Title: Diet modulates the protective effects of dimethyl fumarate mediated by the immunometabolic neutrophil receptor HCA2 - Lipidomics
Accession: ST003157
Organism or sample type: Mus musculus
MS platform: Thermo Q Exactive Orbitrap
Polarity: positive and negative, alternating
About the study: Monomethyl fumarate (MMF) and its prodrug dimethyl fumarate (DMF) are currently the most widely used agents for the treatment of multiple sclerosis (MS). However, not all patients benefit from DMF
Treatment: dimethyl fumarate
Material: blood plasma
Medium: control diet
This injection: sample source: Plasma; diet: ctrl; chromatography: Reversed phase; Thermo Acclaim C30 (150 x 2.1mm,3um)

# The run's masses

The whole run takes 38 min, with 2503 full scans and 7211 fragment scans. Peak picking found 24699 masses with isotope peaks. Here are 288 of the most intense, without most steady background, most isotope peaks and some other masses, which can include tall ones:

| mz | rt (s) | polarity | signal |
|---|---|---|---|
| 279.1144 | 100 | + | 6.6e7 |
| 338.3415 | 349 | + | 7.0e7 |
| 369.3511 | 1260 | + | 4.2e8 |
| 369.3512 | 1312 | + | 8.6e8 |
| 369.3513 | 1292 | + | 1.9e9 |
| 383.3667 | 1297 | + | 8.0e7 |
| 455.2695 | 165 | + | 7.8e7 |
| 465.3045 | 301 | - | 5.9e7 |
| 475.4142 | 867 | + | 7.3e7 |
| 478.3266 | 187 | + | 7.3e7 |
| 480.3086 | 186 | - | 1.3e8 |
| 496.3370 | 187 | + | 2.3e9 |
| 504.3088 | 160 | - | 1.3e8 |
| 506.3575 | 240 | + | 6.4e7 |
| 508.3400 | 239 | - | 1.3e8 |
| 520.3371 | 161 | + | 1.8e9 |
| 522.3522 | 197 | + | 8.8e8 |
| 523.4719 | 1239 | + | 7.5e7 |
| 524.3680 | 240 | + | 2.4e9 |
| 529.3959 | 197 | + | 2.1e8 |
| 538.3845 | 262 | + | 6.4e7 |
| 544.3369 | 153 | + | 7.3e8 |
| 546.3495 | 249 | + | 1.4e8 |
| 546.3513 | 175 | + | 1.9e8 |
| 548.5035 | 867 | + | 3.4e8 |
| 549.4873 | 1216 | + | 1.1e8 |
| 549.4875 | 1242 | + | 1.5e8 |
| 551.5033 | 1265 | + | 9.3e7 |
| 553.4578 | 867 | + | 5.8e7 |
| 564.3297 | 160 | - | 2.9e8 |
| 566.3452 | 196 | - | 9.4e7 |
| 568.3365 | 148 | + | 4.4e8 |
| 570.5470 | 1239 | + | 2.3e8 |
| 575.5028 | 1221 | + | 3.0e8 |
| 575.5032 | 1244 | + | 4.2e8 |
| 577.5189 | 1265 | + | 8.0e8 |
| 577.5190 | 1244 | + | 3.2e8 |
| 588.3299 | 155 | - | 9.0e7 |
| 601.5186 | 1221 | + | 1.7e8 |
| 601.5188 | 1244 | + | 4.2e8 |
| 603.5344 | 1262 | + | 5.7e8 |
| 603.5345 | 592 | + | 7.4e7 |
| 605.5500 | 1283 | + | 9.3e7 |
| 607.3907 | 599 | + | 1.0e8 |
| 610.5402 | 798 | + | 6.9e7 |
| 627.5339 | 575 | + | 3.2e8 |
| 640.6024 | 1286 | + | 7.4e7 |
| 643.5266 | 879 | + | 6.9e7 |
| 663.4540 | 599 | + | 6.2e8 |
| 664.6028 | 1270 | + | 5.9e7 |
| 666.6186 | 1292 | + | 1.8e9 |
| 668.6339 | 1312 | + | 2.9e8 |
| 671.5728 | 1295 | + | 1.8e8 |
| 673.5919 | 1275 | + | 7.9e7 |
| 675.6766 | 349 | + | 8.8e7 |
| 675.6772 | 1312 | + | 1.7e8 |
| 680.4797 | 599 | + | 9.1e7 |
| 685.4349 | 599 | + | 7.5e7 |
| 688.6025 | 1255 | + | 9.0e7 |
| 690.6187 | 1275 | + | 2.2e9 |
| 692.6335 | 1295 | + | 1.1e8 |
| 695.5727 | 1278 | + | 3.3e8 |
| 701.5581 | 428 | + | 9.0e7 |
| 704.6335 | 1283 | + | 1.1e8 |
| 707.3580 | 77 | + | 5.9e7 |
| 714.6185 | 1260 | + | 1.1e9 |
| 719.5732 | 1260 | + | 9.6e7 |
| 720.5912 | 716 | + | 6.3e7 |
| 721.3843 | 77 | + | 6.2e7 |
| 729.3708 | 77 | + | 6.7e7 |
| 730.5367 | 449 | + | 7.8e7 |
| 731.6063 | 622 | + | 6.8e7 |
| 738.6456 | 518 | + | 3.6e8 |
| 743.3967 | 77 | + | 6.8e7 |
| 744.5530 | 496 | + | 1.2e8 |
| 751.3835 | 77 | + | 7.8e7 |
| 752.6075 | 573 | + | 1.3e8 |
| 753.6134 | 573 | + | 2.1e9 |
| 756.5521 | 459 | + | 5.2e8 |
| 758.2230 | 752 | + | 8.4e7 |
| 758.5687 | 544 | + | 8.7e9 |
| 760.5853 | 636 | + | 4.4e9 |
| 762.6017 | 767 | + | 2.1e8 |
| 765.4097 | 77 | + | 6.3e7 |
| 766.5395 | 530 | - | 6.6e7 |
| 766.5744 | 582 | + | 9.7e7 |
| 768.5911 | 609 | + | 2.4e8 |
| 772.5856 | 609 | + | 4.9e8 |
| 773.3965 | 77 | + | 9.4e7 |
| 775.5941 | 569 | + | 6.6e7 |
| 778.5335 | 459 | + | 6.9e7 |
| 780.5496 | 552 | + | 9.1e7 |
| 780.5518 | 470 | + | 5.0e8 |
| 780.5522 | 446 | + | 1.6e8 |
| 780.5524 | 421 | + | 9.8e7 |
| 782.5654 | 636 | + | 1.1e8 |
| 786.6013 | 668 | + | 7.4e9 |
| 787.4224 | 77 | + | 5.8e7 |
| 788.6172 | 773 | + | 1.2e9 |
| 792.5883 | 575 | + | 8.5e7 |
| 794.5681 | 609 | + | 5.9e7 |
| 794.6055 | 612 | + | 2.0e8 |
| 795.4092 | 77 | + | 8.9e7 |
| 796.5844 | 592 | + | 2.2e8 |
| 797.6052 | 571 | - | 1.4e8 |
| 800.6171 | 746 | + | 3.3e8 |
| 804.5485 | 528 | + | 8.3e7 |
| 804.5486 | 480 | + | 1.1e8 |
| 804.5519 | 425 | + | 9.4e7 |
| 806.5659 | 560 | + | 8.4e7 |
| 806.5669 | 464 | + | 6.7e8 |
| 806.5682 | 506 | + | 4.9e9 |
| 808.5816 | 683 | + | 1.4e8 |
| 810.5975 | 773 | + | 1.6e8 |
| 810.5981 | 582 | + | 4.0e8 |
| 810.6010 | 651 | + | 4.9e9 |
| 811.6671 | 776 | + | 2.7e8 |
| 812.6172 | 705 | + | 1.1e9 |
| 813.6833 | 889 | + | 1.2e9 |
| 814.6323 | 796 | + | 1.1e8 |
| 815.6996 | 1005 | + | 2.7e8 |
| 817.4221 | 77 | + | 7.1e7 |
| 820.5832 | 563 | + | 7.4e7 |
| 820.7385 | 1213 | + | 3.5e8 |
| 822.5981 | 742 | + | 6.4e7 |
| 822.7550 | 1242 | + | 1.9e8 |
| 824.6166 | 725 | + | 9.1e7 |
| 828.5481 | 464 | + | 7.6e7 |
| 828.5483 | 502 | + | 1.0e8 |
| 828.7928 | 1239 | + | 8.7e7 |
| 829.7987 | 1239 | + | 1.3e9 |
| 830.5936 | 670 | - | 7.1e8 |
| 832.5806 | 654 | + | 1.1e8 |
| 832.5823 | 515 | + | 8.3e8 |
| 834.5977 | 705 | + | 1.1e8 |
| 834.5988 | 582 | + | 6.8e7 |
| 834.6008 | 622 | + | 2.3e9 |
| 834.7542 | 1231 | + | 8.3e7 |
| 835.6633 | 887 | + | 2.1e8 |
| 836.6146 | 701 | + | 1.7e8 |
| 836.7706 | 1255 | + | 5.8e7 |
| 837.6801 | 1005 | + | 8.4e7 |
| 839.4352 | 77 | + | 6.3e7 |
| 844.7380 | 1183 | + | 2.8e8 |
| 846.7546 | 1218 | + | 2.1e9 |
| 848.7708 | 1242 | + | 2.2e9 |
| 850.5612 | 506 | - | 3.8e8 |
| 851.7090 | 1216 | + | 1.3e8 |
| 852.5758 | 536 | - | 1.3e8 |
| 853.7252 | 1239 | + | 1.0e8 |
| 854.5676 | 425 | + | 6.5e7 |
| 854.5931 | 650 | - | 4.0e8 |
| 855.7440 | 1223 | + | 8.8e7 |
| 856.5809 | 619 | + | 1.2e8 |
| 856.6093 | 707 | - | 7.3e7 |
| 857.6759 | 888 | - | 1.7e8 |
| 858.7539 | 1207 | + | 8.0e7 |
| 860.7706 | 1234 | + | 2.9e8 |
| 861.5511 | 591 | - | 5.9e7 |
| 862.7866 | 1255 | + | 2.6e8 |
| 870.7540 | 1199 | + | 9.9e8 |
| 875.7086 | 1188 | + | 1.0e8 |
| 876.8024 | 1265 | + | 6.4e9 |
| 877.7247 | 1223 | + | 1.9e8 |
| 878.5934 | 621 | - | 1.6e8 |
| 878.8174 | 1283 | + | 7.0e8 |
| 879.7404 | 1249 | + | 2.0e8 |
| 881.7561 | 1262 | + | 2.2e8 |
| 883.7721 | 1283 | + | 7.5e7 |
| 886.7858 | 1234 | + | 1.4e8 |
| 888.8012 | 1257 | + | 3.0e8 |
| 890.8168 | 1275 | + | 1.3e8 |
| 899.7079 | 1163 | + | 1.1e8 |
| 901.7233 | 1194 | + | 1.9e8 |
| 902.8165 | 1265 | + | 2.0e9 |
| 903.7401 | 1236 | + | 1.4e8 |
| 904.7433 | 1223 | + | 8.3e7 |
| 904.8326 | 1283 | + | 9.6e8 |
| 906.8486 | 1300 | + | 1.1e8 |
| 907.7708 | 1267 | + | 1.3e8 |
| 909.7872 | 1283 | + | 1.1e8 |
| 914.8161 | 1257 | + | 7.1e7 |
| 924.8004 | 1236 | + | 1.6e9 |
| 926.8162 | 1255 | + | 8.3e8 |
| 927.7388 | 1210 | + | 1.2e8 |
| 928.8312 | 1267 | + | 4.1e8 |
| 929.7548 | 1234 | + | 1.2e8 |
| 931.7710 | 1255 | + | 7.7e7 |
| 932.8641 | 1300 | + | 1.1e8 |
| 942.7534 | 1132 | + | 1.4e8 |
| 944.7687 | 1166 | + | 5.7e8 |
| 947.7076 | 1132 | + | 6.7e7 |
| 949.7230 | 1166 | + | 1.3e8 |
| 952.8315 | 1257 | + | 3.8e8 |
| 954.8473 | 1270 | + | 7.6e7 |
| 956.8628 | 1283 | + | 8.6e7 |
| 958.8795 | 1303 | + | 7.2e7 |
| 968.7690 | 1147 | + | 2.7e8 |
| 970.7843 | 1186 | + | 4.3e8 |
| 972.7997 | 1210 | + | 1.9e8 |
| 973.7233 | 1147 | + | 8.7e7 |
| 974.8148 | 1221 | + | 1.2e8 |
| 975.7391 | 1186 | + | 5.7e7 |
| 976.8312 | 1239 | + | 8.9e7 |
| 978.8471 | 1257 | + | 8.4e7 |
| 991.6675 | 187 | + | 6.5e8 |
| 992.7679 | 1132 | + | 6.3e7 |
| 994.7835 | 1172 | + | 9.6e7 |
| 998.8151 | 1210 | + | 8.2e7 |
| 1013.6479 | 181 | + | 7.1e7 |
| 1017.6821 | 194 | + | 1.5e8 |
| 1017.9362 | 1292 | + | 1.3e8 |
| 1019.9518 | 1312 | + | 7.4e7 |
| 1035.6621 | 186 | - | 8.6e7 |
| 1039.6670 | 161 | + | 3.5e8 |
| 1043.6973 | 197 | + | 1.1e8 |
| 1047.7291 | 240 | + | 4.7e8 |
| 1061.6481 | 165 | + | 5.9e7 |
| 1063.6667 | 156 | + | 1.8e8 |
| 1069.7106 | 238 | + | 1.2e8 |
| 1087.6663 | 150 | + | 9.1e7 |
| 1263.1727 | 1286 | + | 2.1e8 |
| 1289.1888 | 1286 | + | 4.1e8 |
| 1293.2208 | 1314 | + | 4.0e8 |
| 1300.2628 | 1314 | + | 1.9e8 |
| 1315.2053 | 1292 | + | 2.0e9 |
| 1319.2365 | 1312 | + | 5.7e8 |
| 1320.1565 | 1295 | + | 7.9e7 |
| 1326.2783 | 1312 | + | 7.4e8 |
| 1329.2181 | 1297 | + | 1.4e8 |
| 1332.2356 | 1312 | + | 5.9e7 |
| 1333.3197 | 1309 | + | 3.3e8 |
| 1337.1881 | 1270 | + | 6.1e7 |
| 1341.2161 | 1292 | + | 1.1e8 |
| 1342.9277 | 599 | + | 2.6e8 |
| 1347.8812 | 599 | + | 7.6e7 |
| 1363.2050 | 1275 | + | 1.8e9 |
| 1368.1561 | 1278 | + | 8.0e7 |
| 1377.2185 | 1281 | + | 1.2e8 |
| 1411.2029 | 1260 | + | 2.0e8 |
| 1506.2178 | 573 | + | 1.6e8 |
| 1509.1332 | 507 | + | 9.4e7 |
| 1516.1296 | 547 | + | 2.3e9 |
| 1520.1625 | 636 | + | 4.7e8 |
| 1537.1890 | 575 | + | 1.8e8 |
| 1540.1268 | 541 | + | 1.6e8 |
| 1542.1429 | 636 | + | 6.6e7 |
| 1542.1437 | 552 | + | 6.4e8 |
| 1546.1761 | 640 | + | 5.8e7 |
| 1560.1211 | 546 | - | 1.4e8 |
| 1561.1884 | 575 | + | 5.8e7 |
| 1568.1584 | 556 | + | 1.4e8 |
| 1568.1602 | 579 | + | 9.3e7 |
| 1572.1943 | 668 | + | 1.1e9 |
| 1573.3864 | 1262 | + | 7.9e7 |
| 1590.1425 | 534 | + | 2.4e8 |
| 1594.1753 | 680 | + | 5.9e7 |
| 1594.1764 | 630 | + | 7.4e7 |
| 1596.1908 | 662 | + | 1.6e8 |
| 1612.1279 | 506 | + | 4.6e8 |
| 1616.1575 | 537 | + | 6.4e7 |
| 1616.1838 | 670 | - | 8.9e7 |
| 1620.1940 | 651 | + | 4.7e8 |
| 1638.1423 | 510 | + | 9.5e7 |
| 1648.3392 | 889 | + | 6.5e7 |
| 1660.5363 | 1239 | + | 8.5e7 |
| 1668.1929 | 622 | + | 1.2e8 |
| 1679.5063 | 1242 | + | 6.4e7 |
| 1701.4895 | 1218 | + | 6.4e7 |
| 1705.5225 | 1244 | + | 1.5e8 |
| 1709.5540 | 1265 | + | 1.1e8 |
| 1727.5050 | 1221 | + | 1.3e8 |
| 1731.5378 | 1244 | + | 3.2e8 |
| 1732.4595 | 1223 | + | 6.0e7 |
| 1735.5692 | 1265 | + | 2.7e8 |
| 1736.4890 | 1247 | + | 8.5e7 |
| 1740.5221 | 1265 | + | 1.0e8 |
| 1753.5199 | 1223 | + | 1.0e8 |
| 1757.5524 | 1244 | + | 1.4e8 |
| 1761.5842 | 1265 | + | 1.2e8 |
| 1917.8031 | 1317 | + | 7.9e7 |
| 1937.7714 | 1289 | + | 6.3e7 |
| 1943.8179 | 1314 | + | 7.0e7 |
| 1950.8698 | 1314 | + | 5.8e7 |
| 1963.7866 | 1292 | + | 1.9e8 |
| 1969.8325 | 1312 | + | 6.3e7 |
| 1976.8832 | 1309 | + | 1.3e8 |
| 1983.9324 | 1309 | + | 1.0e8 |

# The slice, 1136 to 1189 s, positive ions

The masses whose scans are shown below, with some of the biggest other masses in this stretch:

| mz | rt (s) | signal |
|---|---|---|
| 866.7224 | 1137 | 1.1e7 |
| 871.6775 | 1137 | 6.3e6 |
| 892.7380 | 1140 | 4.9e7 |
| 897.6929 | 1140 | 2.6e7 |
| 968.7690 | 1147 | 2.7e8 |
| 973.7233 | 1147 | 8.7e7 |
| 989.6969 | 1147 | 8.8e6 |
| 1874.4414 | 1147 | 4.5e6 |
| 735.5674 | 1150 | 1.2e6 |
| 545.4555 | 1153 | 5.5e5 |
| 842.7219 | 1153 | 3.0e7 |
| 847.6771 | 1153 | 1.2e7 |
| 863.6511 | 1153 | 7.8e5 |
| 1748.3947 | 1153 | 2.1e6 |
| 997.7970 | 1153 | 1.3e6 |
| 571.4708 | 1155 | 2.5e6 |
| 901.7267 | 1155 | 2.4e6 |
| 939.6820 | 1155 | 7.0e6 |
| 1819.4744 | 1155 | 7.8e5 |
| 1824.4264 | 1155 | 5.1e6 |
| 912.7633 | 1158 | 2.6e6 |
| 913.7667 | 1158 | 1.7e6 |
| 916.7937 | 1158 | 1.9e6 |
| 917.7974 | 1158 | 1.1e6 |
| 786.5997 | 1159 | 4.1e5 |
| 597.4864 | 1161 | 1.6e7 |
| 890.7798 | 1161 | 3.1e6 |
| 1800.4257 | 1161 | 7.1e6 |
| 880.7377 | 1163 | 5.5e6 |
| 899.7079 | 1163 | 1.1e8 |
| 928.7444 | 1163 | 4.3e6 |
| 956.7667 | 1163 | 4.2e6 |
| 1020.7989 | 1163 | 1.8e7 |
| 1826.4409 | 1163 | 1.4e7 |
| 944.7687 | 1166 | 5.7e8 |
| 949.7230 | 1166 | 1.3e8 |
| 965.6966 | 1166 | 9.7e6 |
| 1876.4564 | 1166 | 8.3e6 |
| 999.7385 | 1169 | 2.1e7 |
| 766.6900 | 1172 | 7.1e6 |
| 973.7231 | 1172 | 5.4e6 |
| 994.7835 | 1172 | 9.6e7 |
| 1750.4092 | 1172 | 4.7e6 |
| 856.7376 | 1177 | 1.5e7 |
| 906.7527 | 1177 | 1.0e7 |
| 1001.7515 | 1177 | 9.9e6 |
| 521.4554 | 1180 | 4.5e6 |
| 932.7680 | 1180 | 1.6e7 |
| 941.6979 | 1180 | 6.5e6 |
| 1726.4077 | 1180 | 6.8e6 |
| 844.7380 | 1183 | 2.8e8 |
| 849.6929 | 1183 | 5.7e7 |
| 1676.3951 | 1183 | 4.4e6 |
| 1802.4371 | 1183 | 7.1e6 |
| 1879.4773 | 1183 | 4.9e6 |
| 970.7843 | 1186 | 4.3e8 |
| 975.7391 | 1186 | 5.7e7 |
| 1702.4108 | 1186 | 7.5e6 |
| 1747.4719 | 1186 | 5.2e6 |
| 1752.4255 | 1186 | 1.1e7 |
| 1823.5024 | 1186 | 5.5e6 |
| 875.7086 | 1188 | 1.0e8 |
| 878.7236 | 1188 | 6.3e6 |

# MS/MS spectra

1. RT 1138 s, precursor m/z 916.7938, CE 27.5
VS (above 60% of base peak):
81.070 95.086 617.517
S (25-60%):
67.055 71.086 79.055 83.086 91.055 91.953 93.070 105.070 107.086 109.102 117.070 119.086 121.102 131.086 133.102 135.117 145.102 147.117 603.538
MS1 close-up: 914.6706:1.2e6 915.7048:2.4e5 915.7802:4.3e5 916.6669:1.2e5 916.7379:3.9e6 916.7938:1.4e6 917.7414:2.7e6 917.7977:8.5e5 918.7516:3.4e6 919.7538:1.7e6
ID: Tentative composition C57H106NO7+. The spectrum may be mixed.
Annotated peaks: 617.517 = C39H69O5+; 603.538 = C39H71O4+; 147.117 = C11H15+; 145.102 = C11H13+; 135.117 = C10H15+; 133.102 = C10H13+; 131.086 = C10H11+; 121.102 = C9H13+; 119.086 = C9H11+; 117.070 = C9H9+; 109.102 = C8H13+; 107.086 = C8H11+; 105.070 = C8H9+; 95.086 = C7H11+; 93.070 = C7H9+; 91.055 = C7H7+; 83.086 = C6H11+; 81.070 = C6H9+; 79.055 = C6H7+; 71.086 = C5H11+; 67.055 = C5H7+

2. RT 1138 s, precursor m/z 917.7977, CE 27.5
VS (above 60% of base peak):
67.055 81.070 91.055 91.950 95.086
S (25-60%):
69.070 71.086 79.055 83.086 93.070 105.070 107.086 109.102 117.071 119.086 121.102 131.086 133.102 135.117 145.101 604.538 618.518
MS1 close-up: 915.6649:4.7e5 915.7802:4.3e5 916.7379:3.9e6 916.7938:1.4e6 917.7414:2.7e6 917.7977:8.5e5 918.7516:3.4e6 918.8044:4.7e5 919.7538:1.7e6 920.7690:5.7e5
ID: Tentative composition C57H106NO7+. What was isolated is the M+1 isotope of that ion. The spectrum may be mixed.

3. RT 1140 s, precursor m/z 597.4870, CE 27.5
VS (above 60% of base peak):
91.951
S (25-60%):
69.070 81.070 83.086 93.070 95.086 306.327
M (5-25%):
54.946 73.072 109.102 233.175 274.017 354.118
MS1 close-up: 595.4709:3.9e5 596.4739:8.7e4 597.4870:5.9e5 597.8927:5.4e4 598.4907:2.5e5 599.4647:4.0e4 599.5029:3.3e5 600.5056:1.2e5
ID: Small ions: 109.102 C8H13+, 95.086 C7H11+, 93.070 C7H9+, 83.086 C6H11+, 81.070 C6H9+, 69.070 C5H9+.

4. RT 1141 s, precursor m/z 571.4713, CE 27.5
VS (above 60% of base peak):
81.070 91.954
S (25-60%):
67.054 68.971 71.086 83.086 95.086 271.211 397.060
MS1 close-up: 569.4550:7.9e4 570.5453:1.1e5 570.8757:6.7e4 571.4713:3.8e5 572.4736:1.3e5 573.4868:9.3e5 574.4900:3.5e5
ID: Composition C37H63O4+; not identified further. This scan alone may not settle the call.
Annotated peaks: 95.086 = C7H11+; 83.086 = C6H11+; 81.070 = C6H9+; 71.086 = C5H11+; 67.054 = C5H7+

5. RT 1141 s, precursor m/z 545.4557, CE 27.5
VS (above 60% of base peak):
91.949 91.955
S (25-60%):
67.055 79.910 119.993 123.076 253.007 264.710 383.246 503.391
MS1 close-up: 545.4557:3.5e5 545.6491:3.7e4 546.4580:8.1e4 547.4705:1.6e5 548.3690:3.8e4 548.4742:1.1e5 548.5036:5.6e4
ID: Tentative composition C33H62NaO4+. This ion alone may not settle the call. Much of the strong signal is not assigned to this ion.

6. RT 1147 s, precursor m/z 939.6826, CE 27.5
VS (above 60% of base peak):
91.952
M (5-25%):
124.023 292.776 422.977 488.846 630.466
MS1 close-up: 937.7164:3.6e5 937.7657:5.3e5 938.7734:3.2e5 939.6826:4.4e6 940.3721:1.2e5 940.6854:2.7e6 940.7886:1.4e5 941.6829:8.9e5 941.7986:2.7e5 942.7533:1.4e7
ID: Tentative composition C59H96KO6+. This ion alone may not settle the call. Much of the strong signal is not assigned to this ion.

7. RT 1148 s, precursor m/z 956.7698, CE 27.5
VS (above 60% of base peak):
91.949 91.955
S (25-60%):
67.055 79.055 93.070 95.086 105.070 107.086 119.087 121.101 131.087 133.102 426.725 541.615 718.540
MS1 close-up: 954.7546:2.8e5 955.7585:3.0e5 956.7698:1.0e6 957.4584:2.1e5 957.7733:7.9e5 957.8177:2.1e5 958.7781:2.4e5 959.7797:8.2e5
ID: Tentative composition C62H102NO6+.
Annotated peaks: 718.540 = C46H72NO5+; 133.102 = C10H13+; 131.087 = C10H11+; 121.101 = C9H13+; 119.087 = C9H11+; 107.086 = C8H11+; 105.070 = C8H9+; 95.086 = C7H11+; 93.070 = C7H9+; 79.055 = C6H7+; 67.055 = C5H7+

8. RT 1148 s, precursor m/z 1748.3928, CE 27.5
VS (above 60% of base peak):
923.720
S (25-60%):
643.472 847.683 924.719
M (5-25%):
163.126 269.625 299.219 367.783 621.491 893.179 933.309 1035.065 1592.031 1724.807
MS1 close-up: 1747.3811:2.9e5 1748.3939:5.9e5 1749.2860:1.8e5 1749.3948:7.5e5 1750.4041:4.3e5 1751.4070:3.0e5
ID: Tentative composition C112H188NaO12+. This ion alone may not settle the call. Much of the strong signal is not assigned to this ion.

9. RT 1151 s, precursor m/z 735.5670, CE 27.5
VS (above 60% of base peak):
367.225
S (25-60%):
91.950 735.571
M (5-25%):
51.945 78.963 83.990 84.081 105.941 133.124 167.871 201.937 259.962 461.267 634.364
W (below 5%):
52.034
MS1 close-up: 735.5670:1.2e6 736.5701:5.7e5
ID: Small ions: 133.124 C7H17O2+, 84.081 C5H10N+.

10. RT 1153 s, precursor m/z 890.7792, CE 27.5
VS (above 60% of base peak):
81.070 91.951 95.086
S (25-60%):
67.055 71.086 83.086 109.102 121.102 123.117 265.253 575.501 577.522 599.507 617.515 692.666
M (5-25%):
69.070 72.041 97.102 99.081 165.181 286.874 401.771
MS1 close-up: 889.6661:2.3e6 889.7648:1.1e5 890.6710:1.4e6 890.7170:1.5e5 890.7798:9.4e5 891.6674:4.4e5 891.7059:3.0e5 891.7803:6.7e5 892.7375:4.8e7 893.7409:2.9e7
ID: Composition C55H104NO7+; not identified further. This scan alone may not settle the call. The spectrum may be mixed.
Annotated peaks: 617.515 = C39H69O5+; 577.522 = C37H69O4+; 265.253 = C18H33O+; 123.117 = C9H15+; 121.102 = C9H13+; 109.102 = C8H13+; 99.081 = C6H11O+; 97.102 = C7H13+; 95.086 = C7H11+; 83.086 = C6H11+; 81.070 = C6H9+; 71.086 = C5H11+; 69.070 = C5H9+; 67.055 = C5H7+

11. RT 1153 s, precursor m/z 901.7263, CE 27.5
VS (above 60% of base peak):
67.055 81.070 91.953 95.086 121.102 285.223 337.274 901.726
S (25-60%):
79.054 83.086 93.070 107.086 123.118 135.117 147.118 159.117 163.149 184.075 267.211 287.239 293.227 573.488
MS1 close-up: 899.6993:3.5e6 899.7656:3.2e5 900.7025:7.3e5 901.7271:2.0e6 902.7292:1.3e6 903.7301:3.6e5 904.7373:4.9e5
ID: Elutes with scan 6, and the two masses fit one molecule, C59H96O6, as [M+K]+ there and [M+H]+ here. From this scan alone: Small ions: 163.149 C12H19+, 159.117 C12H15+, 147.118 C11H15+, 135.117 C10H15+, 123.118 C9H15+, 121.102 C9H13+, 107.086 C8H11+, 95.086 C7H11+, 93.070 C7H9+, 83.086 C6H11+, 81.070 C6H9+, 79.054 C6H7+, 67.055 C5H7+.

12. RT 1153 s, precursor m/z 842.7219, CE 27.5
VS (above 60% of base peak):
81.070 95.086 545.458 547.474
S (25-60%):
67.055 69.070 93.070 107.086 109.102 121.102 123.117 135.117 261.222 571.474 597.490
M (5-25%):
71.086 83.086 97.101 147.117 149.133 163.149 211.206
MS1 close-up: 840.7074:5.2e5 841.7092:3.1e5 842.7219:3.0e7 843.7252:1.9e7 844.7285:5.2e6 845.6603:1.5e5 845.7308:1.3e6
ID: Lipid: TG 50:5 (C53H92O6, [M+NH4]+).
Annotated peaks: 597.490 = C39H65O4+; 571.474 = C37H63O4+; 547.474 = C35H63O4+; 545.458 = C35H61O4+; 261.222 = C18H29O+; 211.206 = C14H27O+; 163.149 = C12H19+; 149.133 = C11H17+; 147.117 = C11H15+; 135.117 = C10H15+; 123.117 = C9H15+; 121.102 = C9H13+; 109.102 = C8H13+; 107.086 = C8H11+; 97.101 = C7H13+; 95.086 = C7H11+; 93.070 = C7H9+; 83.086 = C6H11+; 81.070 = C6H9+; 71.086 = C5H11+; 69.070 = C5H9+; 67.055 = C5H7+

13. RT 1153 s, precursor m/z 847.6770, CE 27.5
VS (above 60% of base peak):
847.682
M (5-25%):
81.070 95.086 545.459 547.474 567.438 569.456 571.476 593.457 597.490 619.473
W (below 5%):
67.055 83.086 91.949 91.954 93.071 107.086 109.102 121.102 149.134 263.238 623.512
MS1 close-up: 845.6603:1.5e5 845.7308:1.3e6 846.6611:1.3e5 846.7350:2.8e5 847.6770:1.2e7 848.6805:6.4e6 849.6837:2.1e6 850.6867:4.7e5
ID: Comes out with scan 12, and the two masses fit one molecule, C53H92O6, as [M+NH4]+ there and [M+Na]+ here. So this ion is probably C53H92NaO6+.
Annotated peaks: 847.682 = precursor; 619.473 = C39H64NaO4+; 263.238 = C18H31O+; 149.134 = C11H17+; 121.102 = C9H13+; 109.102 = C8H13+; 107.086 = C8H11+; 95.086 = C7H11+; 93.071 = C7H9+; 83.086 = C6H11+; 81.070 = C6H9+; 67.055 = C5H7+

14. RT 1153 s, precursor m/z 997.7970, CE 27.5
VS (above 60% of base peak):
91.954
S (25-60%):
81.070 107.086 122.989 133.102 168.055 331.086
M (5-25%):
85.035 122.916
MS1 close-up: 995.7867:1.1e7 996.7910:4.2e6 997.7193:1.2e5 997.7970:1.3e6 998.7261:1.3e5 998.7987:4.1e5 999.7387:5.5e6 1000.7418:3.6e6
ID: Tentative composition C64H105N2O6+. This ion alone may not settle the call. Much of the strong signal is not assigned to this ion.

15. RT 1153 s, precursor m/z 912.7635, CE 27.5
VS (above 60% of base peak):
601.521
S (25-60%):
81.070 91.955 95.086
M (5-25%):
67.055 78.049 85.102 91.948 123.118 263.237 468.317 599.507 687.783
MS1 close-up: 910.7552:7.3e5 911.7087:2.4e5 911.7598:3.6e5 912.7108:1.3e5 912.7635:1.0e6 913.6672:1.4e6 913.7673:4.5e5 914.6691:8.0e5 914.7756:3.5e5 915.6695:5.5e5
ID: Tentative composition C57H102NO7+.
Annotated peaks: 601.521 = C39H69O4+; 599.507 = C39H67O4+; 263.237 = C18H31O+; 123.118 = C9H15+; 95.086 = C7H11+; 85.102 = C6H13+; 81.070 = C6H9+; 67.055 = C5H7+

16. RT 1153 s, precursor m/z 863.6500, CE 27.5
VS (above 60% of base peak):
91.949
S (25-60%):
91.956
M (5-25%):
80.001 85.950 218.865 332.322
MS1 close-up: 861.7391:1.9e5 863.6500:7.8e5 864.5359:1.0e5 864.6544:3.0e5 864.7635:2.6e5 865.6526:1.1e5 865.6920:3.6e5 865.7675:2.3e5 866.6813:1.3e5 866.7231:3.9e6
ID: Comes out with scan 12, and together they fit one molecule, C53H92O6, as [M+NH4]+ there and [M+K]+ here. So this ion is probably C53H92KO6+.

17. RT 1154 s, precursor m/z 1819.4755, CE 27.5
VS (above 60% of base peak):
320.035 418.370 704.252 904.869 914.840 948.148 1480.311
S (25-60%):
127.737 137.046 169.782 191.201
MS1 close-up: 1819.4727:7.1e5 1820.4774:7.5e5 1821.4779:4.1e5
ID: Tentative composition C118H196NO12+. This ion alone may not settle the call. Much of the strong signal is not assigned to this ion.

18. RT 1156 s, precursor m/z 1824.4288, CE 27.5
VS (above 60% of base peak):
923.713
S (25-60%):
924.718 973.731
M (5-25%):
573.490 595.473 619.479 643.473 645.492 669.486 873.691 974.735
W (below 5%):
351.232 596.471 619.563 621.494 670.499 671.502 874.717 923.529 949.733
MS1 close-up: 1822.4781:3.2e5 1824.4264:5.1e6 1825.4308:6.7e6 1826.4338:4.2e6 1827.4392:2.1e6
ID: Comes out with scan 6, and together they fit one molecule, C59H96O6, as [M+K]+ there and [2M+Na]+ here. That would make the ion C118H192NaO12+.

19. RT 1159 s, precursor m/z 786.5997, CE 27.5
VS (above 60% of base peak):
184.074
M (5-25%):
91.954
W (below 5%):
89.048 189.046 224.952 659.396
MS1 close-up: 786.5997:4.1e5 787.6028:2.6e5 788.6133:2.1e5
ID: PC 36:2, C44H84NO8P, [M+H]+; phosphatidylcholine by its class-specific fragments.
Annotated peaks: 184.074 = C5H15NO4P+

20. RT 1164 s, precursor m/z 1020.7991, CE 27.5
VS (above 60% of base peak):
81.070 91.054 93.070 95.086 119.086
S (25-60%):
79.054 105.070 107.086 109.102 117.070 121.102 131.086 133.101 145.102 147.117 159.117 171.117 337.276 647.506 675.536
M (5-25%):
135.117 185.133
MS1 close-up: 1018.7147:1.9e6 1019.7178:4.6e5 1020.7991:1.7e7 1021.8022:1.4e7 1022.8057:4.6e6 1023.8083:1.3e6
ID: Likely formula C67H102O6 ([M+NH4]+, ion C67H106NO6+). Likely class: Glycerolipids.
Annotated peaks: 675.536 = C45H71O4+; 647.506 = C43H67O4+; 337.276 = C21H37O3+; 185.133 = C14H17+; 171.117 = C13H15+; 159.117 = C12H15+; 147.117 = C11H15+; 145.102 = C11H13+; 135.117 = C10H15+; 133.101 = C10H13+; 131.086 = C10H11+; 121.102 = C9H13+; 119.086 = C9H11+; 117.070 = C9H9+; 109.102 = C8H13+; 107.086 = C8H11+; 105.070 = C8H9+; 95.086 = C7H11+; 93.070 = C7H9+; 91.054 = C7H7+; 81.070 = C6H9+; 79.054 = C6H7+

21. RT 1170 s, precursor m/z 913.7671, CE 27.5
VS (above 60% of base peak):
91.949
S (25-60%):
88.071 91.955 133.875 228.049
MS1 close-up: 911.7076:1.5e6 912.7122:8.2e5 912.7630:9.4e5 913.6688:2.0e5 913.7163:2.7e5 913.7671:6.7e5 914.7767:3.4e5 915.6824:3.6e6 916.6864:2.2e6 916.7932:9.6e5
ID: Tentative composition C57H102NO7+. What was isolated is the M+1 isotope of that ion.

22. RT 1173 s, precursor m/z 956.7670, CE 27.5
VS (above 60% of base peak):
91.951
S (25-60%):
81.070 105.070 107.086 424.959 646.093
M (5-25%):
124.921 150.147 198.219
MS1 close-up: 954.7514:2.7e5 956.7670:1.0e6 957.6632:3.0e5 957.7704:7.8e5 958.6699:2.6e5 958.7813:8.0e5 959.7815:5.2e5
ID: Tentative composition C62H102NO6+. Much of the strong signal is not assigned to this ion.

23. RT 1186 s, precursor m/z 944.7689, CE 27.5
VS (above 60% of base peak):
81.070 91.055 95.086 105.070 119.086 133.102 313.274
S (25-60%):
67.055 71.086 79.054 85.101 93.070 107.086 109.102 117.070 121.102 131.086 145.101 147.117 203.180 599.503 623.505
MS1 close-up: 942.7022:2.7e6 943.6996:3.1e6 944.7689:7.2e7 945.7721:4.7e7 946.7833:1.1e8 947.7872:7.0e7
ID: Lipid TG 58:10 (C61H98O6, [M+NH4]+), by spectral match. Only the total of carbons and double bonds is known. Compound class: triacylglycerol.
Annotated peaks: 623.505 = C41H67O4+; 599.503 = C39H67O4+; 313.274 = C19H37O3+; 203.180 = C15H23+; 147.117 = C11H15+; 145.101 = C11H13+; 133.102 = C10H13+; 131.086 = C10H11+; 121.102 = C9H13+; 119.086 = C9H11+; 117.070 = C9H9+; 109.102 = C8H13+; 107.086 = C8H11+; 105.070 = C8H9+; 95.086 = C7H11+; 93.070 = C7H9+; 91.055 = C7H7+

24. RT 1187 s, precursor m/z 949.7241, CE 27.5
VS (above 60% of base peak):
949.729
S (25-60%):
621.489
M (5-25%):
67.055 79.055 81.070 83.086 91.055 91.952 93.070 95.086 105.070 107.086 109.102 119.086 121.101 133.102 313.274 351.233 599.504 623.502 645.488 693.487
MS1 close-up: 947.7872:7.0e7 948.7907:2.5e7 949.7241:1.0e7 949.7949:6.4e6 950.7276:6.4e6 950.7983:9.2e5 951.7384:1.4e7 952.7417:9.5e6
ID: Comes out with scan 23, and the two masses fit one molecule, C61H98O6, as [M+NH4]+ there and [M+Na]+ here. That would make the ion C61H98NaO6+.
Annotated peaks: 949.729 = precursor; 693.487 = C45H66NaO4+; 313.274 = C19H37O3+; 133.102 = C10H13+; 121.101 = C9H13+; 119.086 = C9H11+; 109.102 = C8H13+; 107.086 = C8H11+; 105.070 = C8H9+; 95.086 = C7H11+; 93.070 = C7H9+; 91.055 = C7H7+; 83.086 = C6H11+; 81.070 = C6H9+; 79.055 = C6H7+; 67.055 = C5H7+

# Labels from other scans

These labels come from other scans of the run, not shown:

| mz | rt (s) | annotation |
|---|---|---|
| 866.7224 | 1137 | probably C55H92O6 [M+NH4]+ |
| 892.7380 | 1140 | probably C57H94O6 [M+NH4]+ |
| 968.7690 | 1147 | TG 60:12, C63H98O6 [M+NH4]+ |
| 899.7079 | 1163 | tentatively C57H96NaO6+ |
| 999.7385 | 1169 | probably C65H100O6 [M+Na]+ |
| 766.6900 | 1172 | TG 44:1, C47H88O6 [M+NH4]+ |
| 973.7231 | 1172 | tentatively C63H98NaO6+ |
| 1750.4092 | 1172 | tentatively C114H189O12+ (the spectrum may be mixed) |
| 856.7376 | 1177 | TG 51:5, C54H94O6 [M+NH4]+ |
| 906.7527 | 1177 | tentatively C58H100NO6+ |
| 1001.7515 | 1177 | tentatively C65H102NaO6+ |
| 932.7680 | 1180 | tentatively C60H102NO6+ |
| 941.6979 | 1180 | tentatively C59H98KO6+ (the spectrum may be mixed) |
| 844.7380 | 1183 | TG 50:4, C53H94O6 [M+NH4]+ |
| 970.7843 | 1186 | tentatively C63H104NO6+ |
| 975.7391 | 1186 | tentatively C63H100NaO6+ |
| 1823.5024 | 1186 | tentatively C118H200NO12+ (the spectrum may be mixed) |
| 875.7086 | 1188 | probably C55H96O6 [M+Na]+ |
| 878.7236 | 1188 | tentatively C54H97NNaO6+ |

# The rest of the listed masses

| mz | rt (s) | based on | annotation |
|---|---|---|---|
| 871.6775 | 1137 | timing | probably [M+Na]+ of the molecule that gives 866.7224 (C55H92O6) |
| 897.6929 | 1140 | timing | probably [M+Na]+ of the molecule that gives 892.7380 (C57H94O6) |
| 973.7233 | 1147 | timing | probably [M+Na]+ of the molecule that gives 968.7690 (TG 60:12) |
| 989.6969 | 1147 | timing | probably [M+K]+ of the molecule that gives 968.7690 (TG 60:12) |
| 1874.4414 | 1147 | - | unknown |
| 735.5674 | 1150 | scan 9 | unknown |
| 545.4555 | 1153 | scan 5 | tentatively C33H62NaO4+ (the spectrum may be mixed) |
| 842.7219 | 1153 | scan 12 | TG 50:5, C53H92O6 [M+NH4]+ |
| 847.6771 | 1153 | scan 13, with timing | probably [M+Na]+ of the molecule that gives 842.7219 (TG 50:5) |
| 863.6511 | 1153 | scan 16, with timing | probably [M+K]+ of the molecule that gives 842.7219 (TG 50:5) |
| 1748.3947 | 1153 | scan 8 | tentatively C112H188NaO12+ (the spectrum may be mixed) |
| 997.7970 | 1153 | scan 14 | tentatively C64H105N2O6+ (the spectrum may be mixed) |
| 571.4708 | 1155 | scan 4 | probably C37H63O4+ |
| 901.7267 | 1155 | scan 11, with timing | probably [M+H]+ of the molecule that gives 939.6820 (tentatively C59H96O6) |
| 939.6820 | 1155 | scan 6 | tentatively C59H96KO6+ (the spectrum may be mixed), which with 901.7267 and 1824.4264 fits [M+K]+ of C59H96O6 |
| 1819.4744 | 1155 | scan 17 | tentatively C118H196NO12+ (the spectrum may be mixed) |
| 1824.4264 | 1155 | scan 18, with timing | probably [2M+Na]+ of the molecule that gives 939.6820 (tentatively C59H96O6) |
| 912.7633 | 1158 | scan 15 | tentatively C57H102NO7+ |
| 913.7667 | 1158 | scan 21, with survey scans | probably an isotope peak of 912.7633 |
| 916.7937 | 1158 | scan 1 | tentatively C57H106NO7+ (the spectrum may be mixed) |
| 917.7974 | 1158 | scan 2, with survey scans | probably an isotope peak of 916.7937 |
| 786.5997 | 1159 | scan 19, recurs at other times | PC 36:2, C44H84NO8P [M+H]+ (perhaps background, or a peak's tail) |
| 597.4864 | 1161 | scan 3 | unknown |
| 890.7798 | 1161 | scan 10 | probably C55H104NO7+ (the spectrum may be mixed) |
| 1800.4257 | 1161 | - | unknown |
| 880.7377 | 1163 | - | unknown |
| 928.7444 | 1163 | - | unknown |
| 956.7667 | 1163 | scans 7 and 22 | tentatively C62H102NO6+ |
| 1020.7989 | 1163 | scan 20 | probably C67H102O6 [M+NH4]+ |
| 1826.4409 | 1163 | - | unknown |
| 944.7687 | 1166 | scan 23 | putatively TG 58:10, C61H98O6 [M+NH4]+ |
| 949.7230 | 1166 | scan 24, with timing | probably [M+Na]+ of the molecule that gives 944.7687 (putatively TG 58:10) |
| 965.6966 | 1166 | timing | probably [M+K]+ of the molecule that gives 944.7687 (putatively TG 58:10) |
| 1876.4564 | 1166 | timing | probably [2M+Na]+ of the molecule that gives 944.7687 (putatively TG 58:10) |
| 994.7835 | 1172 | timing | probably [M+NH4]+ of the molecule that gives 999.7385 (C65H100O6) |
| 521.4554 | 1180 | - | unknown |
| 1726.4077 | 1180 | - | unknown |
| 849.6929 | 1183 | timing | probably [M+Na]+ of the molecule that gives 844.7380 (TG 50:4) |
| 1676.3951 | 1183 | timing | probably [2M+Na]+ of the molecule that gives 844.7380 (TG 50:4) |
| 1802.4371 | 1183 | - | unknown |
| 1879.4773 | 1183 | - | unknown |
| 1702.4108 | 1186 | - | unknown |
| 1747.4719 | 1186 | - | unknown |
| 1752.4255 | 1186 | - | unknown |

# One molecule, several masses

- At 1137 s, 2 masses probably come from one molecule, C55H92O6: 866.7224 [M+NH4]+ and 871.6775 [M+Na]+.
- At 1140 s, 2 masses probably come from one molecule, C57H94O6: 892.7380 [M+NH4]+ and 897.6929 [M+Na]+.
- At 1147 s, 3 masses probably come from one molecule, TG 60:12 (C63H98O6): 968.7690 [M+NH4]+, 973.7233 [M+Na]+ and 989.6969 [M+K]+.
- At 1153 s, 3 masses probably come from one molecule, TG 50:5 (C53H92O6): 842.7219 [M+NH4]+, 847.6771 [M+Na]+ and 863.6511 [M+K]+.
- At 1155 s, 3 masses probably come from one molecule, C59H96O6: 939.6820 [M+K]+, 901.7267 [M+H]+ and 1824.4264 [2M+Na]+.
- At 1166 s, 4 masses probably come from one molecule, putatively TG 58:10 (C61H98O6): 944.7687 [M+NH4]+, 949.7230 [M+Na]+, 965.6966 [M+K]+ and 1876.4564 [2M+Na]+.
- At 1169 s, 2 masses probably come from one molecule, C65H100O6: 999.7385 [M+Na]+ and 994.7835 [M+NH4]+.
- At 1183 s, 3 masses probably come from one molecule, TG 50:4 (C53H94O6): 844.7380 [M+NH4]+, 849.6929 [M+Na]+ and 1676.3951 [2M+Na]+.